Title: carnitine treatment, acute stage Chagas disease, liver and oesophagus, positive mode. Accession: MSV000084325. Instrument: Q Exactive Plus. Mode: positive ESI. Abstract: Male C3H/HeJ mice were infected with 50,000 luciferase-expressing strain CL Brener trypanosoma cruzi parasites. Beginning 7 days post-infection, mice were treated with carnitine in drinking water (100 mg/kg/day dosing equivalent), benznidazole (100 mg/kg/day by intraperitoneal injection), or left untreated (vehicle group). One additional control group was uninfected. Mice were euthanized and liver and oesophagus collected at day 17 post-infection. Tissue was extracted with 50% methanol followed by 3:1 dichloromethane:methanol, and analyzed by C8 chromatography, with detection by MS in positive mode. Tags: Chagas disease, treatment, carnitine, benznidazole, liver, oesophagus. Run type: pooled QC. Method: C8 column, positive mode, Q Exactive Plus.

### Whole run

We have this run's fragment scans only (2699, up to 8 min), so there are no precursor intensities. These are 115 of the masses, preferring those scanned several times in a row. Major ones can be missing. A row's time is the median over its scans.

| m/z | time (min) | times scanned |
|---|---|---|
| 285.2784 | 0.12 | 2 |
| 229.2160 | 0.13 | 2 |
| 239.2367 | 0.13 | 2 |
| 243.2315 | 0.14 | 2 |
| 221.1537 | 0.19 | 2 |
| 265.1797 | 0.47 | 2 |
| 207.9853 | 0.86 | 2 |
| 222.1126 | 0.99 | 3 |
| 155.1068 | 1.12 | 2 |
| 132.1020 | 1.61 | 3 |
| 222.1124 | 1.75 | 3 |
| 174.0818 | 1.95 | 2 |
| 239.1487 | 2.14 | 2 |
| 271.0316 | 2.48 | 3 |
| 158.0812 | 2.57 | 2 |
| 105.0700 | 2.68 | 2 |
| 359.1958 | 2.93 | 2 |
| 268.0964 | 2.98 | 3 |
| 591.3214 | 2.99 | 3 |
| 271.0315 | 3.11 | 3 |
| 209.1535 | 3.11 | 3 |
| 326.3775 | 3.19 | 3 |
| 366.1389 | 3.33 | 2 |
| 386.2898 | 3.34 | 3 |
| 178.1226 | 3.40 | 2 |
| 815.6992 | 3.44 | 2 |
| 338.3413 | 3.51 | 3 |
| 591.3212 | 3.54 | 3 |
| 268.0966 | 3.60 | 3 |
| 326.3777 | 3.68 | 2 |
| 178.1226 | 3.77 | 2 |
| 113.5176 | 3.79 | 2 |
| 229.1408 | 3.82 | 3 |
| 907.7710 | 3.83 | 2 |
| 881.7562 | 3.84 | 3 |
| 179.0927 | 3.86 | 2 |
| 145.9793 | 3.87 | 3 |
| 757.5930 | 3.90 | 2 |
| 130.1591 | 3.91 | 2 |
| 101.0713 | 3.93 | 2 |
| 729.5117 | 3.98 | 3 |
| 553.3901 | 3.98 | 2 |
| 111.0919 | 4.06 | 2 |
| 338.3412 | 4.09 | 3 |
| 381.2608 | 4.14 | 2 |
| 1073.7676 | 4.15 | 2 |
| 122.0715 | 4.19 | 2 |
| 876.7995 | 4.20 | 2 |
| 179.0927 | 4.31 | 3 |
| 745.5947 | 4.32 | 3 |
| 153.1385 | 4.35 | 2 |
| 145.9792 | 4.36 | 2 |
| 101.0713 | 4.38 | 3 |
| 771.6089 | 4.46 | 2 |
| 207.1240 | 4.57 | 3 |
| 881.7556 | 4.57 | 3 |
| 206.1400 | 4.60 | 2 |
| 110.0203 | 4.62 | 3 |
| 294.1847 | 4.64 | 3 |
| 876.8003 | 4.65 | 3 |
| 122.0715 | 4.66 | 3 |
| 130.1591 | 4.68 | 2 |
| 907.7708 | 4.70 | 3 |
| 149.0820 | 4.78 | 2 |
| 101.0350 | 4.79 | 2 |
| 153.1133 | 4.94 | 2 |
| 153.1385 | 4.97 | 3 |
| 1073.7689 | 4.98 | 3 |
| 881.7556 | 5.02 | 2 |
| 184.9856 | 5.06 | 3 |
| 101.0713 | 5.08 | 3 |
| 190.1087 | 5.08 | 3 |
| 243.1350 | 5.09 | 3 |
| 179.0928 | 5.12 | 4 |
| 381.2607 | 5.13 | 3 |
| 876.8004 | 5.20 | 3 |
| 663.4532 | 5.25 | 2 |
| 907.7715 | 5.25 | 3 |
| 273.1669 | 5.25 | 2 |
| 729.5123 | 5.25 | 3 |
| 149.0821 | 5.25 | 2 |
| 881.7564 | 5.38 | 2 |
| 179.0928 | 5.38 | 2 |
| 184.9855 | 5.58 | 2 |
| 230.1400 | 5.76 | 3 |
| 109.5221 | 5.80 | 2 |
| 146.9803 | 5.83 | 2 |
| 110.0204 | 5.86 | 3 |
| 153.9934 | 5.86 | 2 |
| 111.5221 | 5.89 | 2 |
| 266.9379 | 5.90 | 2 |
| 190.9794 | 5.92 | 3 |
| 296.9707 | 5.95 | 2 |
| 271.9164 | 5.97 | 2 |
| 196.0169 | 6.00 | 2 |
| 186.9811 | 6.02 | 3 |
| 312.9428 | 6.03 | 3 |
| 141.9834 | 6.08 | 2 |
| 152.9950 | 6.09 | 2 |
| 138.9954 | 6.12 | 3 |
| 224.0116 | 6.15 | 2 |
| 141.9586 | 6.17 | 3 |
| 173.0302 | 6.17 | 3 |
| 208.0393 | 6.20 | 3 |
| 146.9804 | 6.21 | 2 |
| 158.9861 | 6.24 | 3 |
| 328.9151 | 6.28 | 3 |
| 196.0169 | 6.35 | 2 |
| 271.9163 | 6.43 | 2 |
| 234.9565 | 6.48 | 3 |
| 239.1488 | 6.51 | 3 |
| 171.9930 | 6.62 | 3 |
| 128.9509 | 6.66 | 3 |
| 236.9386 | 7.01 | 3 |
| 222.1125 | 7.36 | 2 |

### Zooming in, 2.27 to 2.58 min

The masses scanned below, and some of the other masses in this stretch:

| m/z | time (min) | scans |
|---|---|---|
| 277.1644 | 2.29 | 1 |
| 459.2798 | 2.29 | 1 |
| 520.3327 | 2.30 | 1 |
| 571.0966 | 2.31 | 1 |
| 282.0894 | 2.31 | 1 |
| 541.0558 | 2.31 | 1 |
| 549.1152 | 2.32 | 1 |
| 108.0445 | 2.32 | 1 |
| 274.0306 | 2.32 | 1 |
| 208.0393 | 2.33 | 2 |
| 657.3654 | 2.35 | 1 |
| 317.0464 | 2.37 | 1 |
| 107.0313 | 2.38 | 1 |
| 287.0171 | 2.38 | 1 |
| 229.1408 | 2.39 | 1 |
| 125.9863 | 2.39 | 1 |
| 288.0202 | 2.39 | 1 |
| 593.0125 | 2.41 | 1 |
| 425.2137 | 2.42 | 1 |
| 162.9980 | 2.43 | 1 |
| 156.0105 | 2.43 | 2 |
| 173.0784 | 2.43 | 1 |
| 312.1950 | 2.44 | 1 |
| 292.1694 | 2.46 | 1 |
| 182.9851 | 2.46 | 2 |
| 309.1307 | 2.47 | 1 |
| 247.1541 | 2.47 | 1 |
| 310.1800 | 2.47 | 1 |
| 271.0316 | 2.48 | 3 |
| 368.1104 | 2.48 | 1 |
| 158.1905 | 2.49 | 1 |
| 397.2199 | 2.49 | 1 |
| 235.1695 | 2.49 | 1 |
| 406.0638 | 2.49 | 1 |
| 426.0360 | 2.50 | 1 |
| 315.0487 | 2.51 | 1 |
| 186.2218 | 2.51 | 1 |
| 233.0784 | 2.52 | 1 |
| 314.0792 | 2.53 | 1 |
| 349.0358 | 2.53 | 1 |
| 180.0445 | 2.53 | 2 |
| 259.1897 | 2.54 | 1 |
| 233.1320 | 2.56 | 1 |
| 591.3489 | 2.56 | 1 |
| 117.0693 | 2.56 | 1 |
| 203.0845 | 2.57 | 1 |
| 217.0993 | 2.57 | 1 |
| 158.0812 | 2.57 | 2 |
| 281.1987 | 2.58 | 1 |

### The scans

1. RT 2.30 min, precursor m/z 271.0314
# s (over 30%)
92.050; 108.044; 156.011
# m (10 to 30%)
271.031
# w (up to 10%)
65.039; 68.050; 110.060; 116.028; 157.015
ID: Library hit: sulfamethizole; C9H10N4O2S2; [M+H]+; Cc1nnc(NS(=O)(=O)c2ccc(N)cc2)s1. (Benzenoids > Benzene and substituted derivatives).
Assigned peaks: m/z 271.031 precursor | m/z 156.011 C6H6NO2S+ from *S(=O)(=O)c1ccc(N)cc1 | m/z 116.028 C3H6N3S+ | m/z 110.060 C6H8NO+ | m/z 108.044 C6H6NO+ | m/z 92.050 C6H6N+ from *c1ccc(N)cc1 | m/z 65.039 C5H5+

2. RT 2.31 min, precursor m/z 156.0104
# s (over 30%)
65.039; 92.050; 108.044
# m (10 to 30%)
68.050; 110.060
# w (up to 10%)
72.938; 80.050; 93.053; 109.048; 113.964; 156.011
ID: Sulfanilic acid, Nc1ccc(S(=O)(=O)O)cc1; C6H7NO3S, [M+H-H2O]+. No standard was run. Confidence 0.98. Likely class: Benzene and substituted derivatives.
Candidates for C6H7NO3S [M+H-H2O]+, with the chance of each: 0.98 Sulfanilic acid, Nc1ccc(S(=O)(=O)O)cc1 | 0.02 something else
Assigned peaks: m/z 156.011 precursor | m/z 113.964 C3NO2S+ | m/z 108.044 C6H6NO+ | m/z 92.050 C6H6N+ from *c1ccc(N)cc1 | m/z 80.050 C5H6N+ | m/z 68.050 C4H6N+ | m/z 65.039 C5H5+

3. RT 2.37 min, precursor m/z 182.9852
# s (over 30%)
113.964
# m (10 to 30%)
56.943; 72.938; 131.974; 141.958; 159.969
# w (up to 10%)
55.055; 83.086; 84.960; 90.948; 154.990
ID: Reads as inorganic or metal-containing ion. Confidence 0.80.

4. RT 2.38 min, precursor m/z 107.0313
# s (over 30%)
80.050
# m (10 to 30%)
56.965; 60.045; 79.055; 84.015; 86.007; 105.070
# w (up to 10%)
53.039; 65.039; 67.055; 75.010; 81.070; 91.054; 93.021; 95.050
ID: Formula: undetermined. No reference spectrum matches.

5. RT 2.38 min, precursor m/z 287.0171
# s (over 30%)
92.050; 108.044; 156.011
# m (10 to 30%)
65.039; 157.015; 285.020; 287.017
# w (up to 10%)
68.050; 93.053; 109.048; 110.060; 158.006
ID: Low-mass fragments fit 110.060 C6H8NO+, 108.044 C6H6NO+, 68.050 C4H6N+, 65.039 C5H5+. Formula: undetermined. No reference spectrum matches.

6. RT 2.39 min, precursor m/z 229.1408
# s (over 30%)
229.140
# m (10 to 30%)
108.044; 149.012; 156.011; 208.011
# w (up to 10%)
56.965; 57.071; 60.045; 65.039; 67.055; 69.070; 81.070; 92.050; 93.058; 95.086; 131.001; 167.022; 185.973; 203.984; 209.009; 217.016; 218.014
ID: Tentative composition C10H22NaO4+. The call may need more than this one scan.

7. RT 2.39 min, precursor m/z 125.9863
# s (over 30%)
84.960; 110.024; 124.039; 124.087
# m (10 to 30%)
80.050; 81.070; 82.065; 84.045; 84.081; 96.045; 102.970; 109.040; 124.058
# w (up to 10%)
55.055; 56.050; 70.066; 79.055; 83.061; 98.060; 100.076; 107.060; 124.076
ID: Formula: undetermined. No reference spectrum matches.

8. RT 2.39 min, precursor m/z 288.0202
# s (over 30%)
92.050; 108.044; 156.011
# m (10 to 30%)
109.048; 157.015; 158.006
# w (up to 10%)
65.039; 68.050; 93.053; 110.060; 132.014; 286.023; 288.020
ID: Ion C10H11ClN3O3S+, likely [M+H]+ of C10H10ClN3O3S; structure open. Confidence 0.94.
Candidates for C10H10ClN3O3S [M+H]+, with the chance of each: 0.59 Cc1onc(NS(=O)(=O)c2ccc(N)cc2)c1Cl | 0.41 something else
Assigned peaks: m/z 288.020 precursor | m/z 156.011 C6H6NO2S+ | m/z 110.060 C6H8NO+ | m/z 108.044 C6H6NO+ | m/z 92.050 C6H6N+ | m/z 68.050 C4H6N+ | m/z 65.039 C5H5+

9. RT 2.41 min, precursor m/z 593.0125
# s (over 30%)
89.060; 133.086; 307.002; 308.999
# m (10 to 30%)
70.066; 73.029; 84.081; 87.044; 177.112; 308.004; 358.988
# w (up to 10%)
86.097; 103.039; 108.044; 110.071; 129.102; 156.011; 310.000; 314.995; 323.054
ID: Low-mass fragments fit 133.086 C6H13O3+, 103.039 C4H7O3+, 89.060 C4H9O2+, 87.044 C4H7O2+, 86.097 C5H12N+, 84.081 C5H10N+, 73.029 C3H5O2+, 70.066 C4H8N+. Formula: undetermined. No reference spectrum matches.

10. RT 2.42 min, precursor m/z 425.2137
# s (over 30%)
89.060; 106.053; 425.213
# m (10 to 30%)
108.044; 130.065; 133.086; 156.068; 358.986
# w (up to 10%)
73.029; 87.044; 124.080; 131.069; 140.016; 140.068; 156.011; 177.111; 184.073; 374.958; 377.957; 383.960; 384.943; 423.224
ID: The ion is C20H34NaO8+. Another ion of the same compound would help confirm this.

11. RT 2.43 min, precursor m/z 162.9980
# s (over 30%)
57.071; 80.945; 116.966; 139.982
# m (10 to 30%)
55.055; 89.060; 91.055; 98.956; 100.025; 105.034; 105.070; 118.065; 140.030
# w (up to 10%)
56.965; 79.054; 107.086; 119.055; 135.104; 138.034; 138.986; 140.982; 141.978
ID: Reads as inorganic or metal-containing ion. This scan alone may not settle the call. Confidence 0.78.

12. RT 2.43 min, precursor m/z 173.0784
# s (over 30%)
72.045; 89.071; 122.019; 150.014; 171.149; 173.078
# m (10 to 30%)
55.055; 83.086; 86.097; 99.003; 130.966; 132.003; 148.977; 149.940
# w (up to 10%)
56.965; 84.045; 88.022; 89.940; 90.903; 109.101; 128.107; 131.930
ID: Formula: undetermined. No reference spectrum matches.

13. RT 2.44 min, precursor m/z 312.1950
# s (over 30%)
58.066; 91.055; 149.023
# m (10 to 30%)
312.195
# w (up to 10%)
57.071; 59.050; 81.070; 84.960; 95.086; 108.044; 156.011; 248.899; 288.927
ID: Tentative composition C20H26NO2+. Confidence 0.61.
Assigned peaks: m/z 312.195 precursor | m/z 108.044 C6H6NO+ | m/z 95.086 C7H11+ | m/z 91.055 C7H7+ | m/z 81.070 C6H9+ | m/z 59.050 C3H7O+ | m/z 58.066 C3H8N+ | m/z 57.071 C4H9+

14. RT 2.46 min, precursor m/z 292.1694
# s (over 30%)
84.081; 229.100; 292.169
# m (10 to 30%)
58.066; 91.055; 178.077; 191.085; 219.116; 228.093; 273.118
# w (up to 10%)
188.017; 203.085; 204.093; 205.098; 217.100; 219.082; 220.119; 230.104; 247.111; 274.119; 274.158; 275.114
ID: Ion C20H22NO+, likely [M+H]+ of C20H21NO; structure open. Confidence 0.89. Likely class: Dibenzocycloheptenes.
Candidates for C20H21NO [M+H]+, with the chance of each: 0.24 CN(C)CCC=C1c2ccccc2C2OC2c2ccccc21 | 0.14 CN(C)CCC=C1c2ccccc2CC(=O)c2ccccc21 (in silico) | 0.62 something else
Assigned peaks: m/z 292.169 precursor | m/z 274.158 C20H20N+ | m/z 247.111 C18H15O+ | m/z 229.100 C18H13+ | m/z 228.093 C18H12+• | m/z 219.116 C17H15+ | m/z 217.100 C17H13+ | m/z 204.093 C16H12+• | m/z 203.085 C16H11+ | m/z 191.085 C15H11+ | m/z 178.077 C14H10+• | m/z 91.055 C7H7+ | m/z 84.081 C5H10N+ | m/z 58.066 C3H8N+

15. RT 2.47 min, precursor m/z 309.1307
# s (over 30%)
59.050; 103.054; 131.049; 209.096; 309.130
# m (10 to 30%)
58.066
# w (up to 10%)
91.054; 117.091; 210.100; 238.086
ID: Tentative composition C14H22NaO6+. This scan alone may not settle the call. Confidence 0.81.
Assigned peaks: m/z 309.130 precursor | m/z 131.049 C9H7O+ | m/z 117.091 C6H13O2+ | m/z 103.054 C8H7+ | m/z 91.054 C7H7+ | m/z 59.050 C3H7O+

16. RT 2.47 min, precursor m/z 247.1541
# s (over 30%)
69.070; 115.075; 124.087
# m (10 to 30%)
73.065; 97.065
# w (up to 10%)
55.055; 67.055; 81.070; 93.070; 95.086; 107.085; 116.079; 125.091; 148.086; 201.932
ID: Tentative composition C12H23O5+. Another ion of the same compound would help confirm this. Confidence 0.76.
Assigned peaks: m/z 115.075 C6H11O2+ | m/z 107.085 C8H11+ | m/z 97.065 C6H9O+ | m/z 95.086 C7H11+ | m/z 93.070 C7H9+ | m/z 81.070 C6H9+ | m/z 73.065 C4H9O+ | m/z 69.070 C5H9+ | m/z 67.055 C5H7+ | m/z 55.055 C4H7+

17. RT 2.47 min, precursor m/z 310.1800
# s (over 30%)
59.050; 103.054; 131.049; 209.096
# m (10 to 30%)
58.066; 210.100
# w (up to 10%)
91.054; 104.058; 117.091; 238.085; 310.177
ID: The ion is C20H24NO2+. Confidence 1.00.
Assigned peaks: m/z 310.177 precursor | m/z 238.085 C15H12NO2+ | m/z 209.096 C15H13O+ | m/z 131.049 C9H7O+ | m/z 117.091 C6H13O2+ | m/z 103.054 C8H7+ | m/z 91.054 C7H7+ | m/z 59.050 C3H7O+ | m/z 58.066 C3H8N+

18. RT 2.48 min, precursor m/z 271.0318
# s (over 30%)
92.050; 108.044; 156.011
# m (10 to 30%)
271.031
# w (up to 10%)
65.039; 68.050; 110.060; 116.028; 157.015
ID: Neutral formula C9H10N4O2S2 ([M+H]+); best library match sulfamethizole, SMILES Cc1nnc(NS(=O)(=O)c2ccc(N)cc2)s1. Compound class: Benzenoids / Benzene and substituted derivatives.
Assigned peaks: m/z 271.031 precursor | m/z 156.011 C6H6NO2S+ from *S(=O)(=O)c1ccc(N)cc1 | m/z 116.028 C3H6N3S+ | m/z 110.060 C6H8NO+ | m/z 108.044 C6H6NO+ | m/z 92.050 C6H6N+ from *c1ccc(N)cc1 | m/z 65.039 C5H5+

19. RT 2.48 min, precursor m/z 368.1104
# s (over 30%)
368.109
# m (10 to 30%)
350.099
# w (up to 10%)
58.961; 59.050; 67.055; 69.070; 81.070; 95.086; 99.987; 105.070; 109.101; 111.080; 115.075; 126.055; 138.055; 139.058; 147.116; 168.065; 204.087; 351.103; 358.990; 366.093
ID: Low-mass fragments fit 115.075 C6H11O2+, 111.080 C7H11O+, 95.086 C7H11+, 81.070 C6H9+, 69.070 C5H9+. Ranked ion formulas (unconfirmed): C15H23KNO7+ 0.48; C18H19NNaO6+ 0.24. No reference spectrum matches.

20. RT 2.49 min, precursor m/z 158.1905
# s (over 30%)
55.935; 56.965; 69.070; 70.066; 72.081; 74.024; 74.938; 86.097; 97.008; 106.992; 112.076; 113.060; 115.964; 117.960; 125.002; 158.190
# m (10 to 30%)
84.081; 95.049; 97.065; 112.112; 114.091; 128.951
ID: Tentative composition C10H24N+. Much of the strong signal is not assigned to this ion.

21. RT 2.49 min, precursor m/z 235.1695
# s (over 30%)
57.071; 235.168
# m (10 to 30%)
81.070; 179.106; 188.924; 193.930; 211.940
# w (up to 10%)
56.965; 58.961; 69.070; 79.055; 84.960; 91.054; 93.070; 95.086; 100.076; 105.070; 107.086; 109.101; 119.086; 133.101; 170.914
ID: Ion C15H23O2+, likely [M+H]+ of C15H22O2; structure open. Confidence 0.82.
Candidates for C15H22O2 [M+H]+, with the chance of each: 0.17 3,5-Ditert-butyl-4-hydroxybenzaldehyde, CC(C)(C)c1cc(C=O)cc(C(C)(C)C)c1O | 0.13 3,5-Di-tert-butylsalicylaldehyde, CC(C)(C)c1cc(C=O)c(O)c(C(C)(C)C)c1 | 0.06 3,5-Di-tert-butylbenzoic acid, CC(C)(C)c1cc(C(=O)O)cc(C(C)(C)C)c1 | 0.64 something else
Assigned peaks: m/z 235.168 precursor | m/z 179.106 C11H15O2+ | m/z 133.101 C10H13+ | m/z 119.086 C9H11+ | m/z 109.101 C8H13+ | m/z 107.086 C8H11+ | m/z 105.070 C8H9+ | m/z 95.086 C7H11+ | m/z 93.070 C7H9+ | m/z 91.054 C7H7+ | m/z 81.070 C6H9+ | m/z 79.055 C6H7+ | m/z 69.070 C5H9+ | m/z 57.071 C4H9+

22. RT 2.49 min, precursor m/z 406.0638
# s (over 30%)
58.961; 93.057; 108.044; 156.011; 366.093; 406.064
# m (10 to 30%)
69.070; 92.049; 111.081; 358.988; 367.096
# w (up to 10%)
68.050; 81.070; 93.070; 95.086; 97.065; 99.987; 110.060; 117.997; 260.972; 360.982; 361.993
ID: Tentative composition C16H16N5O4S2+. Confidence 0.58.
Candidates for C16H15N5O4S2 [M+H]+, with the chance of each: 0.31 Nc1ccc(S(=O)(=O)Nc2ccc(S(=O)(=O)Nc3ncccn3)cc2)cc1 | 0.69 something else
Assigned peaks: m/z 406.064 precursor | m/z 156.011 C6H6NO2S+ | m/z 111.081 C7H11O+ | m/z 110.060 C6H8NO+ | m/z 108.044 C6H6NO+ | m/z 97.065 C6H9O+ | m/z 95.086 C7H11+ | m/z 93.070 C7H9+ | m/z 93.057 C6H7N+• | m/z 92.049 C6H6N+ | m/z 81.070 C6H9+ | m/z 69.070 C5H9+ | m/z 68.050 C4H6N+

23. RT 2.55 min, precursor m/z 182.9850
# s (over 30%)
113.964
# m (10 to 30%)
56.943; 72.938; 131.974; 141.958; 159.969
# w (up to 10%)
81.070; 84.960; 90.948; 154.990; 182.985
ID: Reads as inorganic or metal-containing ion. Confidence 0.80.

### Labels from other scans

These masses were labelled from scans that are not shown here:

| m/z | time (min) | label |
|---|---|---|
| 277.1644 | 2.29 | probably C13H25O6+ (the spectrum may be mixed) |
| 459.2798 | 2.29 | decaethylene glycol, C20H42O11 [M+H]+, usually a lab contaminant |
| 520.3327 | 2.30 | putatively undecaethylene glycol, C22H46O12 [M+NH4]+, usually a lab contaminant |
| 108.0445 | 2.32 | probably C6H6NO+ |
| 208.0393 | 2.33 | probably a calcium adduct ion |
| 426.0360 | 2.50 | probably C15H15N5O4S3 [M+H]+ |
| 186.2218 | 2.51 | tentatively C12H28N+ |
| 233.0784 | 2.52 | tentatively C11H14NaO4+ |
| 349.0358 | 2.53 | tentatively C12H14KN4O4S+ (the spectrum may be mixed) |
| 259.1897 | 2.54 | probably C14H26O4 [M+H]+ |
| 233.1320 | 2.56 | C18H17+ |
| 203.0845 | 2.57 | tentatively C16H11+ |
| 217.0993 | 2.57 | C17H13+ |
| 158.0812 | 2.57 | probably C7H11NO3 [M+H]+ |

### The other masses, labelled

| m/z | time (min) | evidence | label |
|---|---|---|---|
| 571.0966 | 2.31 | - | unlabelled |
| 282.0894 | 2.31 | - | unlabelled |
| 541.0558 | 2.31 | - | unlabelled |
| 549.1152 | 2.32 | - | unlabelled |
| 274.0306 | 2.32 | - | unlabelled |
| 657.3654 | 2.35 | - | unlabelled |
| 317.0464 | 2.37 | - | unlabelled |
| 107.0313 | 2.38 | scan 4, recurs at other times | unlabelled (perhaps background, or a peak's tail) |
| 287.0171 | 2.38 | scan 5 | unlabelled |
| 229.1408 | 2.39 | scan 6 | tentatively C10H22NaO4+ |
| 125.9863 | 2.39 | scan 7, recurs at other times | unlabelled (perhaps background, or a peak's tail) |
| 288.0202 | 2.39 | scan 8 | probably C10H10ClN3O3S [M+H]+ |
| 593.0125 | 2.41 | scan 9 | unlabelled |
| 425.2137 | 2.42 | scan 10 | probably C20H34NaO8+ |
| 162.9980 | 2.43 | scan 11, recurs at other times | probably an inorganic or metal-containing ion (perhaps background, or a peak's tail) |
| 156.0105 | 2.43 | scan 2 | Sulfanilic acid, C6H7NO3S [M+H-H2O]+, usually a lab contaminant |
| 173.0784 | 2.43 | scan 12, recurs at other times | unlabelled (perhaps background, or a peak's tail) |
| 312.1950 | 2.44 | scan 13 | tentatively C20H26NO2+ |
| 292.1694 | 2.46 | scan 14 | probably C20H21NO [M+H]+ |
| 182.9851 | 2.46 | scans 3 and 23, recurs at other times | probably an inorganic or metal-containing ion (perhaps background, or a peak's tail) |
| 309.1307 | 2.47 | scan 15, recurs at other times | tentatively C14H22NaO6+ (perhaps background, or a peak's tail) |
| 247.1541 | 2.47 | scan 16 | tentatively C12H23O5+ |
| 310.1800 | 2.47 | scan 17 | C20H24NO2+ |
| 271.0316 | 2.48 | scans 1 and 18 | putatively sulfamethizole, C9H10N4O2S2 [M+H]+, often an added standard |
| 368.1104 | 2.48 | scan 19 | unlabelled |
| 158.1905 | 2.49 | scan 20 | tentatively C10H24N+ (the spectrum may be mixed) |
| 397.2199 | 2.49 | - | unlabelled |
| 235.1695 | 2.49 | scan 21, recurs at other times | probably C15H22O2 [M+H]+ (perhaps background, or a peak's tail) |
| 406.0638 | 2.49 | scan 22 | tentatively C16H16N5O4S2+ |
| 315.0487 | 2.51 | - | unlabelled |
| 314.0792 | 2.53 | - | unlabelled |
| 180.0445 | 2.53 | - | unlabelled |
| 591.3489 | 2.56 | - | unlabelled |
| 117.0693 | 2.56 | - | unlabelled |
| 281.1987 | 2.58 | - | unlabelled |